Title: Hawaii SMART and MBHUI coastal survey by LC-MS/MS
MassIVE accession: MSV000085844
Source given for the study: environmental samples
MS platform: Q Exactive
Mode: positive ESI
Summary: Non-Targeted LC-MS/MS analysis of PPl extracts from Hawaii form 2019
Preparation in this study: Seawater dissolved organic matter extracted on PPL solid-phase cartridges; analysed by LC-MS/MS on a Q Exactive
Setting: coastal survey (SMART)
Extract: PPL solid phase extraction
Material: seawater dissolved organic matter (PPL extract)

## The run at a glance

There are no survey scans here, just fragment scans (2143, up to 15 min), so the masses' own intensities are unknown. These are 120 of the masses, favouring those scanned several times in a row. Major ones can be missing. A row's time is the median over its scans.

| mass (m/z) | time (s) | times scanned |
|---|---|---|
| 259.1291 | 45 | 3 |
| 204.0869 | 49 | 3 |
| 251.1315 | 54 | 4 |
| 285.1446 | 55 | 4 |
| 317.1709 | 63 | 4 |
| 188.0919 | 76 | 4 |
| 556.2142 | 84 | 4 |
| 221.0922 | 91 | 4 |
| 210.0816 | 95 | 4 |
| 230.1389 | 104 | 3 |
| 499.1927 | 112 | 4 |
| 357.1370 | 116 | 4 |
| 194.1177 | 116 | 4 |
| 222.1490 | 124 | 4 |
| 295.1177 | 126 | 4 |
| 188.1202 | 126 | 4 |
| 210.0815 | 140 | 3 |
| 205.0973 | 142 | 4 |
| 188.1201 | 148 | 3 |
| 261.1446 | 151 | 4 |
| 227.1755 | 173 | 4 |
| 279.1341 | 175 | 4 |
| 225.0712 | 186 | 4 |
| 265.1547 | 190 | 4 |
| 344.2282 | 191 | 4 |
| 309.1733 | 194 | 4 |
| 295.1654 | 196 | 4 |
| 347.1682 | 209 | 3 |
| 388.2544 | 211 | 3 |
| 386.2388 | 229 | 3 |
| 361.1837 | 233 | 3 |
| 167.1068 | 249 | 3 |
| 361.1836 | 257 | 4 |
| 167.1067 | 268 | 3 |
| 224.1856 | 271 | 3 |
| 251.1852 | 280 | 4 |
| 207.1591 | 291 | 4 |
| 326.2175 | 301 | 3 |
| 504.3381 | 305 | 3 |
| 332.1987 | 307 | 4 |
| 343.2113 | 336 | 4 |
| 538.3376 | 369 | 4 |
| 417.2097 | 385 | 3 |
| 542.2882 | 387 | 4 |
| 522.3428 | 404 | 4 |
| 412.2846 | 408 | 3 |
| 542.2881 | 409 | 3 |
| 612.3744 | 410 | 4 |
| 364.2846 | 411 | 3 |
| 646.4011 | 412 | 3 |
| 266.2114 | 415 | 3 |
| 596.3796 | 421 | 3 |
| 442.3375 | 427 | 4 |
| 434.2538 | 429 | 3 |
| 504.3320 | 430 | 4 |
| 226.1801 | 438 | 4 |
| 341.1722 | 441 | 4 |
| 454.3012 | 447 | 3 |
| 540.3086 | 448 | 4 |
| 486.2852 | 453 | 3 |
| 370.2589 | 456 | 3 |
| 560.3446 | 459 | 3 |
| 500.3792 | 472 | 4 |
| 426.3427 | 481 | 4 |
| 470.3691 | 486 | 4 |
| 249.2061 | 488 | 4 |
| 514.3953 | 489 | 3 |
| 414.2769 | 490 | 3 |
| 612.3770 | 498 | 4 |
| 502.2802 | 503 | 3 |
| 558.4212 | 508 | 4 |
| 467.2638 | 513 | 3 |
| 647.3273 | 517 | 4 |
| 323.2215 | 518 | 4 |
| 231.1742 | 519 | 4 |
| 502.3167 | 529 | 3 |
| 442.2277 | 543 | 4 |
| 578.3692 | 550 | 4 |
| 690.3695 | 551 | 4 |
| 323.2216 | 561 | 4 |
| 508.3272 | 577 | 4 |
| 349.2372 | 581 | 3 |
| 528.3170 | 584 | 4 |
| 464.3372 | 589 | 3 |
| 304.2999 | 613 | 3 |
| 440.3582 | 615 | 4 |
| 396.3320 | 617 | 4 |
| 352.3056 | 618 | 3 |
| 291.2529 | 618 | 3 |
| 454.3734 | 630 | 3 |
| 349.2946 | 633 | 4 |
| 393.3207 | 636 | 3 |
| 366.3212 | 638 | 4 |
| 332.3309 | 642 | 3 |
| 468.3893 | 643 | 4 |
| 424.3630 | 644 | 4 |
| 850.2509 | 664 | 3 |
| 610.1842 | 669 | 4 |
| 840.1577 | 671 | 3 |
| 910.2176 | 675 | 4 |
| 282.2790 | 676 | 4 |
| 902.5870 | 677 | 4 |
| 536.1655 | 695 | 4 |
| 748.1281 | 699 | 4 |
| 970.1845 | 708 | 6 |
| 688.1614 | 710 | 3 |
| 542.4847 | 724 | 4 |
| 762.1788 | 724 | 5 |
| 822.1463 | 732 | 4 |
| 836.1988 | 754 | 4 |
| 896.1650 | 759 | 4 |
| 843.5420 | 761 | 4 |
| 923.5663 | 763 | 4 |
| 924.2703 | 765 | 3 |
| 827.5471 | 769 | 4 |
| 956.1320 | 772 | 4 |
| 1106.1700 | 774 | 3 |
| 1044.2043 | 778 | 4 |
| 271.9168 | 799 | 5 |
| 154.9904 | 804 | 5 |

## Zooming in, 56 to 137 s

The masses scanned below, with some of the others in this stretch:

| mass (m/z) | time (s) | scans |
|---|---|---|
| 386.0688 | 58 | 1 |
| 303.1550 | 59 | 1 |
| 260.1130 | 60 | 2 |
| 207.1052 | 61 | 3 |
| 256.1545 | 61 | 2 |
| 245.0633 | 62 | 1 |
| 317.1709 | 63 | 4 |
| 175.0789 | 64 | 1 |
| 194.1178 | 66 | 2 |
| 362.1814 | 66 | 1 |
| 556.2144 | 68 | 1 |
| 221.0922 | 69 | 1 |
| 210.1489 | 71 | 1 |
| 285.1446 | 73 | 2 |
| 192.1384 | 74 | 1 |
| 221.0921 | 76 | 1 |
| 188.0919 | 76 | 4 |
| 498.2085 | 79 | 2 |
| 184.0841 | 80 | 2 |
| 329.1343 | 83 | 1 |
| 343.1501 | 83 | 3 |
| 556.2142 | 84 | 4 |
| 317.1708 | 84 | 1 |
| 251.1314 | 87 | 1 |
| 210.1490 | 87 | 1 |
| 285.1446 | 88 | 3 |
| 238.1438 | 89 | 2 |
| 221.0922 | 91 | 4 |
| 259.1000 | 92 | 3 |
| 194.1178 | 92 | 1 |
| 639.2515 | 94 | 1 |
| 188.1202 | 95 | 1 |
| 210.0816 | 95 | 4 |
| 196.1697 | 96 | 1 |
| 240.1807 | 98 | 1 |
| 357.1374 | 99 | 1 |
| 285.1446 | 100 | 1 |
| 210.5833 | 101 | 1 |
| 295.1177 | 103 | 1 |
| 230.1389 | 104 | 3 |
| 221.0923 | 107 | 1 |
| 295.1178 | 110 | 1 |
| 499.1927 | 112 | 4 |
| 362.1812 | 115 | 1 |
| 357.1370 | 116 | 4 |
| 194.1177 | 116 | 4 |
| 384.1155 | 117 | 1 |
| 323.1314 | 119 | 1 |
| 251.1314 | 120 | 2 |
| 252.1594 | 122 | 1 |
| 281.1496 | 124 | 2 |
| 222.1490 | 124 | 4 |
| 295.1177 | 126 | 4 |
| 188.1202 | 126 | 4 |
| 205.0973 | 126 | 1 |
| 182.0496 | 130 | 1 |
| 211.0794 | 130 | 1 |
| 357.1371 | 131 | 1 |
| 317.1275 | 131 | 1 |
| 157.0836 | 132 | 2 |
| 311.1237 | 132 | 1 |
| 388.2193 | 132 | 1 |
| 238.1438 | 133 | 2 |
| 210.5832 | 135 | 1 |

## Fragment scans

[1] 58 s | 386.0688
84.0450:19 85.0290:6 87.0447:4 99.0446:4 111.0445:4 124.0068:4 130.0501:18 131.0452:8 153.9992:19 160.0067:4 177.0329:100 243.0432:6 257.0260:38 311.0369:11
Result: Tentative formulas, best first: C11H20N3O8S2+, score 0.58. If right, neutral C11H19N3O8S2, [M+H]+. Assuming C11H20N3O8S2+: fragments: 311.0369 C9H15N2O6S2+, 257.0260 C6H13N2O5S2+, 243.0432 C9H11N2O4S+, 177.0329 C5H9N2O3S+, 131.0452 C4H7N2O3+, 130.0501 C5H8NO3+, 111.0445 C6H7O2+, 85.0290 C4H5O2+, 84.0450 C4H6NO+. Losses from the precursor: C2H5NO2 to 311.0369, C5H7NO3 to 257.0260.

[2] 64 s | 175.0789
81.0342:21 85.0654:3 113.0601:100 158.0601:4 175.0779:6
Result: Tentative composition C8H15O2S+.
Peaks: m/z 81.0342 C5H5O+ | m/z 113.0601 C6H9O2+ | m/z 175.0779 precursor

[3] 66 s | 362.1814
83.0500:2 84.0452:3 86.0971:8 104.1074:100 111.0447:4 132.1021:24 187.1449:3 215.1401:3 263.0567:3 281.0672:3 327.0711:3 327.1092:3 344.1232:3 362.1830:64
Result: Tentative formulas, best first: C16H28NO8+, score 0.66. Fragments with one fitting formula: 132.1021 C6H14NO2+, 104.1074 C5H14NO+, 86.0971 C5H12N+. Possible markers: 104.1074 (choline).

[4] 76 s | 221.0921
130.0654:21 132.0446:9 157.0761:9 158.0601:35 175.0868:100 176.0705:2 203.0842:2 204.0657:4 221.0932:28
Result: Tentatively Oxindolylalanine, NC(CC1C(=O)Nc2ccccc21)C(=O)O (C11H12N2O3, [M+H]+). Class: Indoles and derivatives.
Peaks: m/z 130.0654 C9H8N+ | m/z 132.0446 C8H6NO+ | m/z 157.0761 C10H9N2+ | m/z 158.0601 C10H8NO+ | m/z 175.0868 C10H11N2O+ | m/z 221.0932 precursor
Ranked candidates for C11H12N2O3 [M+H]+: Oxindolylalanine, NC(CC1C(=O)Nc2ccccc21)C(=O)O, p=0.64 | O=C(O)C1CC2c3ccccc3NOC2N1, p=0.04 | 2-(3-amino-2-oxo-3,4-dihydro-1H-quinolin-4-yl)acetic acid, NC1C(=O)Nc2ccccc2C1CC(=O)O, p=0.04 | O=C(O)C1CC2(O)c3ccccc3NC2N1, p=0.03 | other, p=0.25

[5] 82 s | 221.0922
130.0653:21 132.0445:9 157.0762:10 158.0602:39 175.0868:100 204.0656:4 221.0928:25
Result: Tentatively Oxindolylalanine, NC(CC1C(=O)Nc2ccccc21)C(=O)O (C11H12N2O3, [M+H]+). Class: Indoles and derivatives.
Peaks: m/z 130.0653 C9H8N+ | m/z 132.0445 C8H6NO+ | m/z 157.0762 C10H9N2+ | m/z 158.0602 C10H8NO+ | m/z 175.0868 C10H11N2O+ | m/z 221.0928 precursor
Ranked candidates for C11H12N2O3 [M+H]+: Oxindolylalanine, NC(CC1C(=O)Nc2ccccc21)C(=O)O, p=0.64 | O=C(O)C1CC2c3ccccc3NOC2N1, p=0.04 | 2-(3-amino-2-oxo-3,4-dihydro-1H-quinolin-4-yl)acetic acid, NC1C(=O)Nc2ccccc2C1CC(=O)O, p=0.04 | O=C(O)C1CC2(O)c3ccccc3NC2N1, p=0.03 | other, p=0.25

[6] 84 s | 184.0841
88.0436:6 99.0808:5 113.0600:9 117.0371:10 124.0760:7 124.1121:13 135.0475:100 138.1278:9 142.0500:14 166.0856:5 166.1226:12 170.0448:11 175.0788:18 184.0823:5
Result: Fragments with one fitting formula: 142.0500 C6H8NO3+, 124.0760 C7H10NO+, 113.0600 C6H9O2+.

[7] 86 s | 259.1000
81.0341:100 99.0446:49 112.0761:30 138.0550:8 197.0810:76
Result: Fragments with one fitting formula: 99.0446 C5H7O2+, 81.0341 C5H5O+.

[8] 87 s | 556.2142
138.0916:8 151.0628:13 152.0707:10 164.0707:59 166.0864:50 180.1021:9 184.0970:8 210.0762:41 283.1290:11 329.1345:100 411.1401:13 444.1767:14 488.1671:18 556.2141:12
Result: Tentative formulas, best first: C24H34N3O12+, score 0.30. Fragments with one fitting formula: 152.0707 C8H10NO2+, 138.0916 C8H12NO+.

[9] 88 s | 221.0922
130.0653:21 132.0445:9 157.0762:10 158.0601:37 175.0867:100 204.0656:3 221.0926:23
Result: Tentatively Oxindolylalanine, NC(CC1C(=O)Nc2ccccc21)C(=O)O (C11H12N2O3, [M+H]+). Class: Indoles and derivatives.
Peaks: m/z 130.0653 C9H8N+ | m/z 132.0445 C8H6NO+ | m/z 157.0762 C10H9N2+ | m/z 158.0601 C10H8NO+ | m/z 175.0867 C10H11N2O+ | m/z 221.0926 precursor
Ranked candidates for C11H12N2O3 [M+H]+: Oxindolylalanine, NC(CC1C(=O)Nc2ccccc21)C(=O)O, p=0.64 | O=C(O)C1CC2c3ccccc3NOC2N1, p=0.04 | 2-(3-amino-2-oxo-3,4-dihydro-1H-quinolin-4-yl)acetic acid, NC1C(=O)Nc2ccccc2C1CC(=O)O, p=0.04 | O=C(O)C1CC2(O)c3ccccc3NC2N1, p=0.03 | other, p=0.25

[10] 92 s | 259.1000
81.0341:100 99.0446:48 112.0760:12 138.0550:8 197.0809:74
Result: Fragments with one fitting formula: 99.0446 C5H7O2+, 81.0341 C5H5O+.

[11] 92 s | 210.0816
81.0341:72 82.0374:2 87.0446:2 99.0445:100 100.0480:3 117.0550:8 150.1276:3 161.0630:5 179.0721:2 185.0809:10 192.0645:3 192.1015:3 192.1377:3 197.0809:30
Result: Fragments with one fitting formula: 117.0550 C5H9O3+.

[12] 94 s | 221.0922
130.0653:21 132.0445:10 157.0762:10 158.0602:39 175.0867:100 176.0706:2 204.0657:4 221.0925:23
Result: Tentatively Oxindolylalanine, NC(CC1C(=O)Nc2ccccc21)C(=O)O (C11H12N2O3, [M+H]+). Class: Indoles and derivatives.
Peaks: m/z 130.0653 C9H8N+ | m/z 132.0445 C8H6NO+ | m/z 157.0762 C10H9N2+ | m/z 158.0602 C10H8NO+ | m/z 175.0867 C10H11N2O+ | m/z 221.0925 precursor
Ranked candidates for C11H12N2O3 [M+H]+: Oxindolylalanine, NC(CC1C(=O)Nc2ccccc21)C(=O)O, p=0.64 | O=C(O)C1CC2c3ccccc3NOC2N1, p=0.04 | 2-(3-amino-2-oxo-3,4-dihydro-1H-quinolin-4-yl)acetic acid, NC1C(=O)Nc2ccccc2C1CC(=O)O, p=0.04 | O=C(O)C1CC2(O)c3ccccc3NC2N1, p=0.03 | other, p=0.25

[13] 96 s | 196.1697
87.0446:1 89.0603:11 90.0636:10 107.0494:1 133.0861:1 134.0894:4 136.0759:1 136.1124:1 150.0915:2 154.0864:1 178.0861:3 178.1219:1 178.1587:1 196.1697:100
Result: Fragments with one fitting formula: 136.1124 C9H14N+.

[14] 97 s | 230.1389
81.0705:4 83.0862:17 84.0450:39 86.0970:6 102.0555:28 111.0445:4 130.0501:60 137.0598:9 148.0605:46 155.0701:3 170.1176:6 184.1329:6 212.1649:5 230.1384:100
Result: [M+H]+ of C11H19NO4, probably 2-(cyclohexylamino)pentanedioic acid, O=C(O)CCC(NC1CCCCC1)C(=O)O. Class: Carboxylic acids and derivatives.
Peaks: m/z 81.0705 C6H9+ | m/z 83.0862 C6H11+ | m/z 84.0450 C4H6NO+ | m/z 86.0970 C5H12N+ | m/z 102.0555 C4H8NO2+ | m/z 111.0445 C6H7O2+ | m/z 130.0501 C5H8NO3+ | m/z 137.0598 C8H9O2+ | m/z 148.0605 C5H10NO4+ | m/z 155.0701 C8H11O3+ | m/z 170.1176 C9H16NO2+ | m/z 184.1329 C10H18NO2+ | m/z 230.1384 precursor
Ranked candidates for C11H19NO4 [M+H]+: 2-(cyclohexylamino)pentanedioic acid, O=C(O)CCC(NC1CCCCC1)C(=O)O, p=0.72 | other, p=0.28

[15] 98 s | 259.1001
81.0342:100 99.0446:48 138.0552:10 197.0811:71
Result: Fragments with one fitting formula: 99.0446 C5H7O2+.

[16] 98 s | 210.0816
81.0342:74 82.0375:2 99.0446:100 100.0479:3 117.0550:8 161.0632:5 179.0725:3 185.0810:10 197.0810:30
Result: Fragments with one fitting formula: 117.0550 C5H9O3+.

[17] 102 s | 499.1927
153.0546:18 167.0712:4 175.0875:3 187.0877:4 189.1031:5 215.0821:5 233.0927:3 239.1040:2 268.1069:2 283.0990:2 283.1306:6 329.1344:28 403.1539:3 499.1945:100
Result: Losses from the precursor: C12H20O10 to 175.0875. Fragments with one fitting formula: 153.0546 C8H9O3+.

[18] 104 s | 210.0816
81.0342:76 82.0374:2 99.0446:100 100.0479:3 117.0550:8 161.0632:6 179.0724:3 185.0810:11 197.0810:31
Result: Fragments with one fitting formula: 117.0550 C5H9O3+.

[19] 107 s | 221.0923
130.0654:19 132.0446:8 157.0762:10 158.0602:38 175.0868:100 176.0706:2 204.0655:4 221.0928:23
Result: Tentatively Oxindolylalanine, NC(CC1C(=O)Nc2ccccc21)C(=O)O (C11H12N2O3, [M+H]+). Class: Indoles and derivatives.
Peaks: m/z 130.0654 C9H8N+ | m/z 132.0446 C8H6NO+ | m/z 157.0762 C10H9N2+ | m/z 158.0602 C10H8NO+ | m/z 175.0868 C10H11N2O+ | m/z 221.0928 precursor
Ranked candidates for C11H12N2O3 [M+H]+: Oxindolylalanine, NC(CC1C(=O)Nc2ccccc21)C(=O)O, p=0.64 | O=C(O)C1CC2c3ccccc3NOC2N1, p=0.04 | 2-(3-amino-2-oxo-3,4-dihydro-1H-quinolin-4-yl)acetic acid, NC1C(=O)Nc2ccccc2C1CC(=O)O, p=0.04 | O=C(O)C1CC2(O)c3ccccc3NC2N1, p=0.03 | other, p=0.25

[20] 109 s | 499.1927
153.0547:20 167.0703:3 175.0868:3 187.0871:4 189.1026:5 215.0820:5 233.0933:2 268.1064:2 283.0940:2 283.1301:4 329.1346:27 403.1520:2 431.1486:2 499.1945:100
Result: Tentative formulas, best first: C22H31N2O11+, score 0.64. If right, neutral C22H30N2O11, [M+H]+. Assuming C22H31N2O11+: fragments: 403.1520 C20H23N2O7+, 329.1346 C14H21N2O7+, 283.1301 C13H19N2O5+, 283.0940 C12H15N2O6+, 233.0933 C12H13N2O3+, 215.0820 C12H11N2O2+, 189.1026 C11H13N2O+, 187.0871 C11H11N2O+, 175.0868 C10H11N2O+, 167.0703 C9H11O3+, 153.0547 C8H9O3+. Losses from the precursor: C12H20O10 to 175.0868.

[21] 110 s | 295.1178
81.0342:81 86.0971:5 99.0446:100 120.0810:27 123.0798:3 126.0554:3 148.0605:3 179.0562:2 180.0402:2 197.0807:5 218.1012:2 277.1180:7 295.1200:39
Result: Fragments with one fitting formula: 120.0810 C8H10N+, 99.0446 C5H7O2+, 86.0971 C5H12N+. Possible markers: 120.0810 (phenylalanine immonium).

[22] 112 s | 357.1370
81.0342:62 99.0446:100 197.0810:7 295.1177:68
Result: Tentative formulas, best first: C17H25O6S+, score 0.84. If right, neutral C17H24O6S, [M+H]+. Assuming C17H25O6S+: peaks explained: 295.1177 C15H19O6+, 197.0810 C10H13O4+, 99.0446 C5H7O2+, 81.0342 C5H5O+.

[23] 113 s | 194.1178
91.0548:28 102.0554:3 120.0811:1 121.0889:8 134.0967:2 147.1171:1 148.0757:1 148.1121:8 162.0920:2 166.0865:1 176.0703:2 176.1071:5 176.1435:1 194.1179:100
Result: Ion C11H16NO2+, likely [M+H]+ of C11H15NO2; structure open. This scan alone may not settle the call.
Peaks: m/z 91.0548 C7H7+ | m/z 102.0554 C4H8NO2+ | m/z 121.0889 C8H11N+• | m/z 134.0967 C9H12N+ | m/z 148.1121 C10H14N+ | m/z 162.0920 C10H12NO+ | m/z 176.1071 C11H14NO+ | m/z 194.1179 precursor

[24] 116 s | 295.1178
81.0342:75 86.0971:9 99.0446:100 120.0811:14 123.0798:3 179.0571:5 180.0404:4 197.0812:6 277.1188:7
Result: Fragments with one fitting formula: 120.0811 C8H10N+, 99.0446 C5H7O2+, 86.0971 C5H12N+.

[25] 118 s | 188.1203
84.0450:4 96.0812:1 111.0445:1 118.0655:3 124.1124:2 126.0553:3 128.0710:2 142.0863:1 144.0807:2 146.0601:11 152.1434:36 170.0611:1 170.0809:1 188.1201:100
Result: Tentatively 1-(chloromethyl)-2,3,4,6,7,8,9,9a-octahydro-1H-quinolizine, ClCC1CCCN2CCCCC12 (C10H18ClN, [M+H]+).
Peaks: m/z 124.1124 C8H14N+ | m/z 152.1434 C10H18N+ | m/z 188.1201 precursor
Ranked candidates for C10H18ClN [M+H]+: 1-(chloromethyl)-2,3,4,6,7,8,9,9a-octahydro-1H-quinolizine, ClCC1CCCN2CCCCC12, p=0.62 | other, p=0.38

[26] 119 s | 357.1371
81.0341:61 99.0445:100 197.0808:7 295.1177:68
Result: Tentative formulas, best first: C17H25O6S+, score 0.71. If right, neutral C17H24O6S, [M+H]+. Assuming C17H25O6S+: assigned ions: 295.1177 C15H19O6+, 197.0808 C10H13O4+, 99.0445 C5H7O2+, 81.0341 C5H5O+.

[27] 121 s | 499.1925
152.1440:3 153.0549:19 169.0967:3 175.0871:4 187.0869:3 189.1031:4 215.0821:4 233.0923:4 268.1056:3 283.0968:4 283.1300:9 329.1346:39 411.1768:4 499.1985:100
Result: Losses from the precursor: C12H20O10 to 175.0871. Fragments with one fitting formula: 153.0549 C8H9O3+, 152.1440 C10H18N+.

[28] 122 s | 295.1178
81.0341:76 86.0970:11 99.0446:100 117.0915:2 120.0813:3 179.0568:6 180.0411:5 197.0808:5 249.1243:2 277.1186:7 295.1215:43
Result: Fragments with one fitting formula: 99.0446 C5H7O2+, 86.0970 C5H12N+, 81.0341 C5H5O+.

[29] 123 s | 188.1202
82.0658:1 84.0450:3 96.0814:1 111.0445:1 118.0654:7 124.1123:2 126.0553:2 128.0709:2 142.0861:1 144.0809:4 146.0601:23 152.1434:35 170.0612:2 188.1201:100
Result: Tentatively 1-(chloromethyl)-2,3,4,6,7,8,9,9a-octahydro-1H-quinolizine, ClCC1CCCN2CCCCC12 (C10H18ClN, [M+H]+).
Peaks: m/z 124.1123 C8H14N+ | m/z 152.1434 C10H18N+ | m/z 188.1201 precursor
Ranked candidates for C10H18ClN [M+H]+: 1-(chloromethyl)-2,3,4,6,7,8,9,9a-octahydro-1H-quinolizine, ClCC1CCCN2CCCCC12, p=0.63 | other, p=0.37

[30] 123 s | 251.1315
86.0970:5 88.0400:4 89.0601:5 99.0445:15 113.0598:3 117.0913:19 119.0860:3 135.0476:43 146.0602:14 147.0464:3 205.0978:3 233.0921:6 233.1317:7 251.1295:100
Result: Fragments with one fitting formula: 119.0860 C9H11+, 117.0913 C6H13O2+, 89.0601 C4H9O2+, 86.0970 C5H12N+.

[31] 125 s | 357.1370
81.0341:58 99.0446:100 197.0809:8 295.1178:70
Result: Tentative formulas, best first: C17H25O6S+, score 0.74. If right, neutral C17H24O6S, [M+H]+. Assuming C17H25O6S+: assigned product ions: 295.1178 C15H19O6+, 197.0809 C10H13O4+, 99.0446 C5H7O2+, 81.0341 C5H5O+.

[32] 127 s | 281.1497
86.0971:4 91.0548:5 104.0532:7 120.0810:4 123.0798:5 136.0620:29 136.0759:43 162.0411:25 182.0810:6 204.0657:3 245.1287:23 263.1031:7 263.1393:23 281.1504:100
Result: Ion C14H21N2O4+, likely [M+H]+ of C14H20N2O4; structure open. This scan alone may not settle the call.
Peaks: m/z 86.0971 C5H12N+ | m/z 91.0548 C7H7+ | m/z 120.0810 C8H10N+ | m/z 123.0798 C8H11O+ | m/z 136.0759 C8H10NO+ | m/z 182.0810 C9H12NO3+ | m/z 204.0657 C11H10NO3+ | m/z 245.1287 C14H17N2O2+ | m/z 263.1393 C14H19N2O3+ | m/z 281.1504 precursor

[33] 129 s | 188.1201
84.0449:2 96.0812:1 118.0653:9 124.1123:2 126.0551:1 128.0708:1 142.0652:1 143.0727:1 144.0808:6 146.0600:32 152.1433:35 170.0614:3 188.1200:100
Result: Tentatively 1-(chloromethyl)-2,3,4,6,7,8,9,9a-octahydro-1H-quinolizine, ClCC1CCCN2CCCCC12 (C10H18ClN, [M+H]+).

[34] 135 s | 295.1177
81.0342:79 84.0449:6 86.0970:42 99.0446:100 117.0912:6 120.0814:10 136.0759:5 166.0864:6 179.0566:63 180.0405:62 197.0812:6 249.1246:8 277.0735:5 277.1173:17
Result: Fragments with one fitting formula: 136.0759 C8H10NO+, 120.0814 C8H10N+, 117.0912 C6H13O2+, 99.0446 C5H7O2+, 86.0970 C5H12N+, 84.0449 C4H6NO+, 81.0342 C5H5O+. Possible markers: 86.0970 (leucine or isoleucine immonium).

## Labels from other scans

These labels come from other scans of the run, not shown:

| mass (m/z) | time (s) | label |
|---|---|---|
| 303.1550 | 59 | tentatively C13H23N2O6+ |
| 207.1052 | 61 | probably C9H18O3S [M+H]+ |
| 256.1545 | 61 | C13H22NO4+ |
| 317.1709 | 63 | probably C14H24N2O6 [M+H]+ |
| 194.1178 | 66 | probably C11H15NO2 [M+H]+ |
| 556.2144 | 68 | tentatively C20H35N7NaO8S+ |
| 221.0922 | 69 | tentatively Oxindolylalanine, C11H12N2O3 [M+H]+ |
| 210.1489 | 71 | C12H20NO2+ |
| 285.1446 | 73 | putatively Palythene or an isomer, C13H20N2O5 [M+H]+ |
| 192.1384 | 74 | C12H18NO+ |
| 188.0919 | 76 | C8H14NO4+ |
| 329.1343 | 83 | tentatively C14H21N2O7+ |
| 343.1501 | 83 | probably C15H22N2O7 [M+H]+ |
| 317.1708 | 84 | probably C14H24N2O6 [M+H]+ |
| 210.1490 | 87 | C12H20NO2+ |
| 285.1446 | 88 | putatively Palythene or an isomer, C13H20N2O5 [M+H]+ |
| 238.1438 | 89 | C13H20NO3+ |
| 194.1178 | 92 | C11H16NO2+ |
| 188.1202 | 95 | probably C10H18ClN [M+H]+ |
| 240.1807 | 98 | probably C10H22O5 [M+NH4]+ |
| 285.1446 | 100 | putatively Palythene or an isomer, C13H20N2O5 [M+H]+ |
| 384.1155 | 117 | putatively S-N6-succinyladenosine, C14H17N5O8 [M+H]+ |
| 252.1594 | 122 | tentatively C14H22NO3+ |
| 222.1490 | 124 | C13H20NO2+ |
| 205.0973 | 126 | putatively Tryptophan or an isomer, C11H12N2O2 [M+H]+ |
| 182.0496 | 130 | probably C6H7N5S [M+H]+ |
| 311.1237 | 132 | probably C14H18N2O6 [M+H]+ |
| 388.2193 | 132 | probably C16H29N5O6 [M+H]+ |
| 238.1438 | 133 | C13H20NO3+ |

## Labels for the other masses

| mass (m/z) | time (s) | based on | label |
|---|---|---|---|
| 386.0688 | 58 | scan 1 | unknown |
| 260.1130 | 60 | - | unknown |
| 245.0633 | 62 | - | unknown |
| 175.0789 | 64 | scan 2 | tentatively C8H15O2S+ |
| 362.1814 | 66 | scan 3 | unknown |
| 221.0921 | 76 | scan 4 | tentatively Oxindolylalanine, C11H12N2O3 [M+H]+ |
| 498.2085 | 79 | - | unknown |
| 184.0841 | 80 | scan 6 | unknown |
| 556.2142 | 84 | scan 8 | unknown |
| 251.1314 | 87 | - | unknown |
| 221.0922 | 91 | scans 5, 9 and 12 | tentatively Oxindolylalanine, C11H12N2O3 [M+H]+ |
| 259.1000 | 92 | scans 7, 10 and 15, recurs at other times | unknown (perhaps background, or a peak's tail) |
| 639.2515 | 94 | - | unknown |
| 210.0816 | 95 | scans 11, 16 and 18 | unknown |
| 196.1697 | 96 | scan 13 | unknown |
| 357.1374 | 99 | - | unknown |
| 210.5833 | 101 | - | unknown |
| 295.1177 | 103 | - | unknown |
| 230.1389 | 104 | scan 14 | likely 2-(cyclohexylamino)pentanedioic acid, C11H19NO4 [M+H]+ |
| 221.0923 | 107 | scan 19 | tentatively Oxindolylalanine, C11H12N2O3 [M+H]+ |
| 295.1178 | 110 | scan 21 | unknown |
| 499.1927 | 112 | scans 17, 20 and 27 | unknown |
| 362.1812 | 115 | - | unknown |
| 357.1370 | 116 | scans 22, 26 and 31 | unknown |
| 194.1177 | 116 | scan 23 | probably C11H15NO2 [M+H]+ |
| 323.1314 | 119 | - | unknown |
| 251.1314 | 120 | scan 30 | unknown |
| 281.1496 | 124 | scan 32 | probably C14H20N2O4 [M+H]+ |
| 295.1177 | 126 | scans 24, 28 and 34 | unknown |
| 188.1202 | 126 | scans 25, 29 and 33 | tentatively 1-(chloromethyl)-2,3,4,6,7,8,9,9a-octahydro-1H-quinolizine, C10H18ClN [M+H]+ |
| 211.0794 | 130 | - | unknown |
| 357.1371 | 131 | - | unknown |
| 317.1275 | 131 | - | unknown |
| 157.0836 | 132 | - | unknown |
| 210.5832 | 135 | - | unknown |